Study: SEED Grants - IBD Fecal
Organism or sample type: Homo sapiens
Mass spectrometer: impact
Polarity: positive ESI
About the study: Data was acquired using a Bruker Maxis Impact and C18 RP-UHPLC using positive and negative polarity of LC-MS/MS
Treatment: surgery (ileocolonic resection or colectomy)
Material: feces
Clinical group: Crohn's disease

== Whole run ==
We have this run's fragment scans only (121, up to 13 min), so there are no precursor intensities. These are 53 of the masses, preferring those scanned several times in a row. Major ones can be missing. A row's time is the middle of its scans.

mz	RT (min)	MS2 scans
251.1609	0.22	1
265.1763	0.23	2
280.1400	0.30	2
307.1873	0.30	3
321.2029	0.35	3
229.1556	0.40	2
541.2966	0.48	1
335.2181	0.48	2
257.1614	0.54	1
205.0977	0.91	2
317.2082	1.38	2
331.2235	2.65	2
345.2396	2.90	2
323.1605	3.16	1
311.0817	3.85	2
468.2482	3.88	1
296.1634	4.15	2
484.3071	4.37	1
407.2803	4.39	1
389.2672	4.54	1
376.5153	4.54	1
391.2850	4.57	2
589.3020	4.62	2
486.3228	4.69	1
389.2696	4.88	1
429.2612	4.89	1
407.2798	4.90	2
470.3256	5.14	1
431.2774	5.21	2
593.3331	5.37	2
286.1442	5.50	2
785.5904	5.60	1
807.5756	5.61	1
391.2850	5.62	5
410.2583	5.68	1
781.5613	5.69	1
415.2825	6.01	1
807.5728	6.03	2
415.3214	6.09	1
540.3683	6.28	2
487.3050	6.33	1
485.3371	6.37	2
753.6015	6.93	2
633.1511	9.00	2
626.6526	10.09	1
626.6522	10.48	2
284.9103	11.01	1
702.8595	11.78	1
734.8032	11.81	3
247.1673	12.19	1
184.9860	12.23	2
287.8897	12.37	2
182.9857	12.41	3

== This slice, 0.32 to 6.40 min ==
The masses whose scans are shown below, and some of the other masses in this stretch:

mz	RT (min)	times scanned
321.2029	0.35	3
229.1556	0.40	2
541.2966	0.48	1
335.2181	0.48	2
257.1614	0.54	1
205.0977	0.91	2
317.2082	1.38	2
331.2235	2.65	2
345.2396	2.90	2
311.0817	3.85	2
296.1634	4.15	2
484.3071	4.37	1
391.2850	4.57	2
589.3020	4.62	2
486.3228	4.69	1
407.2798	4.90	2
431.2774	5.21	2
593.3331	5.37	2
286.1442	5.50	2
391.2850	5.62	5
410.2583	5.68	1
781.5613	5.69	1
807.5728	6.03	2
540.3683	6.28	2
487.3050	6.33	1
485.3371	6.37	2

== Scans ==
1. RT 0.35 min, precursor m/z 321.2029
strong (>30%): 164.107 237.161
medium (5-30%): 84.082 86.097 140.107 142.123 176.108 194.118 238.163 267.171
C14H29N2O6+; most likely C14H28N2O6 as [M+H]+. No structure assigned.
Possible structures for C14H28N2O6 [M+H]+ (probability): CCC(=O)NCCCCCNCC(=O)C(O)C(O)C(O)CO (in silico): 20% | none of these: 80%
Peaks: 84.082 = C5H10N+ | 86.097 = C5H12N+ | 140.107 = C8H14NO+ | 142.123 = C8H16NO+ | 164.107 = C10H14NO+ | 176.108 = C11H14NO+ | 194.118 = C11H16NO2+ | 237.161 = C13H21N2O2+ | 267.171 = C14H23N2O3+ loss of 3 H2O

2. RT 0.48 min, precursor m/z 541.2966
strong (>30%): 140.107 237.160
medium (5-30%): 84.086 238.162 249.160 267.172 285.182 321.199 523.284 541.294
Formula only (level 4): C26H34F2N10O, [M+H]+.
Peaks: 140.107 = C8H14NO+ | 267.172 = C12H20FN6+ | 285.182 = C15H21N6+ | 523.284 = C26H33F2N10+ loss of H2O | 541.294 = precursor

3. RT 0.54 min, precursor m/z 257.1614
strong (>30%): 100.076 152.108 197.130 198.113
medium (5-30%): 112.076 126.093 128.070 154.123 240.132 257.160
C11H21N4O3+; most likely C11H20N4O3 as [M+H]+. No structure assigned.
Peaks: 100.076 = C5H10NO+ | 112.076 = C6H10NO+ | 126.093 = C7H12NO+ | 152.108 = C9H14NO+ | 154.123 = C9H16NO+ | 197.130 = C10H17N2O2+ loss of CH4N2O | 198.113 = C10H16NO3+ loss of CH5N3 | 257.160 = precursor

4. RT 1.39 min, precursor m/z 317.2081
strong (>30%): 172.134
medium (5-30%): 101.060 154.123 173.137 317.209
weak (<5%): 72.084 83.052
C15H29N2O5+; most likely C15H28N2O5 as [M+H]+. No structure assigned.
Possible structures for C15H28N2O5 [M+H]+ (probability): CCC(O)CC(=O)NC(C(=O)NC(C(=O)O)C(C)C)C(C)C (in silico): 12% | none of these: 88%
Peaks: 101.060 = C5H9O2+ | 154.123 = C9H16NO+ | 172.134 = C9H18NO2+ | 317.209 = precursor

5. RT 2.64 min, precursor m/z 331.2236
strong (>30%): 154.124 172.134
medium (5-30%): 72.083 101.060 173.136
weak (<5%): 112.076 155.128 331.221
C16H31N2O5+; most likely C16H30N2O5 as [M+H]+. No structure assigned. Class: Carboxylic acids and derivatives.
Peaks: 101.060 = C5H9O2+ | 154.124 = C9H16NO+ | 172.134 = C9H18NO2+ | 331.221 = precursor

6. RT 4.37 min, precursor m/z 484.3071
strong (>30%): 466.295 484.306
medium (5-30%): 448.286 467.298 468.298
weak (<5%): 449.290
C29H42NO5+; most likely C29H41NO5 as [M+H]+. No structure assigned.
Possible structures for C29H41NO5 [M+H]+ (probability): CC1CC(=O)C2CC(=O)C3C(C)(CC45OC(=O)CC3(C)C4(C)CCC34CC(C)CC(CN35)O4)C2C1 (in silico): 13% | C=C1CC2C(CC(=O)C3C2(C)CC24OC(=O)CC3(C)C2(C)CCC23CC(C)CC(CN24)O3)CC1O: 6% | none of these: 81%
Peaks: 448.286 = C29H38NO3+ loss of 2 H2O | 466.295 = C29H40NO4+ loss of H2O | 484.306 = precursor

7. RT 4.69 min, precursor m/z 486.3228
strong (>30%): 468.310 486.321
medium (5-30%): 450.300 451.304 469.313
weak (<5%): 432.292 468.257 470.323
Composition C29H44NO5+; not identified further.
Peaks: 432.292 = C29H38NO2+ loss of 3 H2O | 450.300 = C29H40NO3+ loss of 2 H2O | 468.310 = C29H42NO4+ loss of H2O | 486.321 = precursor

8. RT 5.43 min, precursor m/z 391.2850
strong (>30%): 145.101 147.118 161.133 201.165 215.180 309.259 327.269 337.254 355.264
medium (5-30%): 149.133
[M+H]+ of 12-Ketolithocholic acid (C24H38O4); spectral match. CC(CCC(=O)O)C1CCC2C3CCC4CC(O)CCC4(C)C3CC(=O)C12C.
Peaks: 145.101 = C11H13+ | 147.118 = C11H15+ | 149.133 = C11H17+ | 161.133 = C12H17+ | 201.165 = C15H21+ | 215.180 = C16H23+ | 309.259 = C23H33+ | 327.269 = C23H35O+ loss of CH2O2 + H2O | 337.254 = C24H33O+ loss of 3 H2O | 355.264 = C24H35O2+ loss of 2 H2O

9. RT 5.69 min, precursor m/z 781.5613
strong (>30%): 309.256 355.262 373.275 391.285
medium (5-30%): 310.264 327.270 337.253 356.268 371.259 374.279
This mass peaks at the same time as that of scan 8, and the two masses fit one molecule, C24H38O4, as [M+H]+ there and [2M+H]+ here. So this ion is probably C48H77O8+.
Peaks: 327.270 = C23H35O+ | 337.253 = C24H33O+ | 355.262 = C24H35O2+ | 371.259 = C24H35O3+ | 373.275 = C24H37O3+ | 391.285 = C24H39O4+

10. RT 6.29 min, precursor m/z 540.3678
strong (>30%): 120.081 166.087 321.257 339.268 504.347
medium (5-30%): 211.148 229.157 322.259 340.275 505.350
Putatively Phe-DCA (C33H49NO5, [M+H]+): CC(CCC(=O)NC(Cc1ccccc1)C(=O)O)C1CCC2C3CCC4CC(O)CCC4(C)C3CC(O)C12C The isomer Phe-HDCA (CC(CCC(=O)NC(Cc1ccccc1)C(=O)O)C1CCC2C3CC(O)C4CC(O)CCC4(C)C3CCC12C) fits about as well.
Peaks: 120.081 = C8H10N+ | 166.087 = C9H12NO2+ | 211.148 = C16H19+ | 321.257 = C24H33+ | 339.268 = C24H35O+ | 504.347 = C33H46NO3+ loss of 2 H2O

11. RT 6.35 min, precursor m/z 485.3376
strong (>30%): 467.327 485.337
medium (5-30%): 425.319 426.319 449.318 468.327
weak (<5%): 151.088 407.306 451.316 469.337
C29H45N2O4+; most likely C29H44N2O4 as [M+H]+. No structure assigned.
Possible structures for C29H44N2O4 [M+H]+ (probability): CC(CCC(=O)Nc1ncccc1O)C1CCC2C3CCC4CC(O)CCC4(C)C3CC(O)C12C (in silico): 7% | CC(CCC(=O)Nc1ncccc1O)C1CCC2C3C(O)CC4CC(O)CCC4(C)C3CCC12C (in silico): 5% | CC(CCC(=O)Nc1ncccc1O)C1CCC2C3CC(O)C4CC(O)CCC4(C)C3CCC12C (in silico): 3% | none of these: 85%
Peaks: 151.088 = C8H11N2O+ | 407.306 = C27H39N2O+ loss of C2H6O3 | 425.319 = C27H41N2O2+ loss of C2H4O2 | 449.318 = C29H41N2O2+ loss of 2 H2O | 467.327 = C29H43N2O3+ loss of H2O | 485.337 = precursor

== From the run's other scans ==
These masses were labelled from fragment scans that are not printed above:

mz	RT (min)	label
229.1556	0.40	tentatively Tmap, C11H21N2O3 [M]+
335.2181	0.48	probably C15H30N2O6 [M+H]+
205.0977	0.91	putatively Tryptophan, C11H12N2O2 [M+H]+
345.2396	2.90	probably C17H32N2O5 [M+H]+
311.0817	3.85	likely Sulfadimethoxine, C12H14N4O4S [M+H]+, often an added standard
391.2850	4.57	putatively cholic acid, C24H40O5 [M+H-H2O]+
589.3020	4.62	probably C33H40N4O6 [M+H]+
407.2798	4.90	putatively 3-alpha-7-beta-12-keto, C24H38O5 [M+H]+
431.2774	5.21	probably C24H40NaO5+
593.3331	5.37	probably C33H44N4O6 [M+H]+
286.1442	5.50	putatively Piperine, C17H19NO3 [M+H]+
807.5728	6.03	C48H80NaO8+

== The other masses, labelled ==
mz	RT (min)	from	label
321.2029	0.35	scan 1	probably C14H28N2O6 [M+H]+
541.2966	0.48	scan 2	probably C26H34F2N10O [M+H]+
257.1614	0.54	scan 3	probably C11H20N4O3 [M+H]+
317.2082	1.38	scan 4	probably C15H28N2O5 [M+H]+
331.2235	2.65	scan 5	probably C16H30N2O5 [M+H]+
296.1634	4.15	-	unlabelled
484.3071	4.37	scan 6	probably C29H41NO5 [M+H]+
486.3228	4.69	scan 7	C29H44NO5+
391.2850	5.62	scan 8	putatively 12-Ketolithocholic acid, C24H38O4 [M+H]+
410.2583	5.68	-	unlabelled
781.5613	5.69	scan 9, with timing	probably [2M+H]+ of the molecule that gives 391.2850 (putatively 12-Ketolithocholic acid)
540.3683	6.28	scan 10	putatively Phe-DCA or an isomer, C33H49NO5 [M+H]+
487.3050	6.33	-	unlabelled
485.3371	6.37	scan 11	probably C29H44N2O4 [M+H]+

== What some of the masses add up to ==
- At 5.62 min, 2 masses probably come from one molecule, putatively 12-Ketolithocholic acid (C24H38O4): 391.2850 [M+H]+ and 781.5613 [2M+H]+.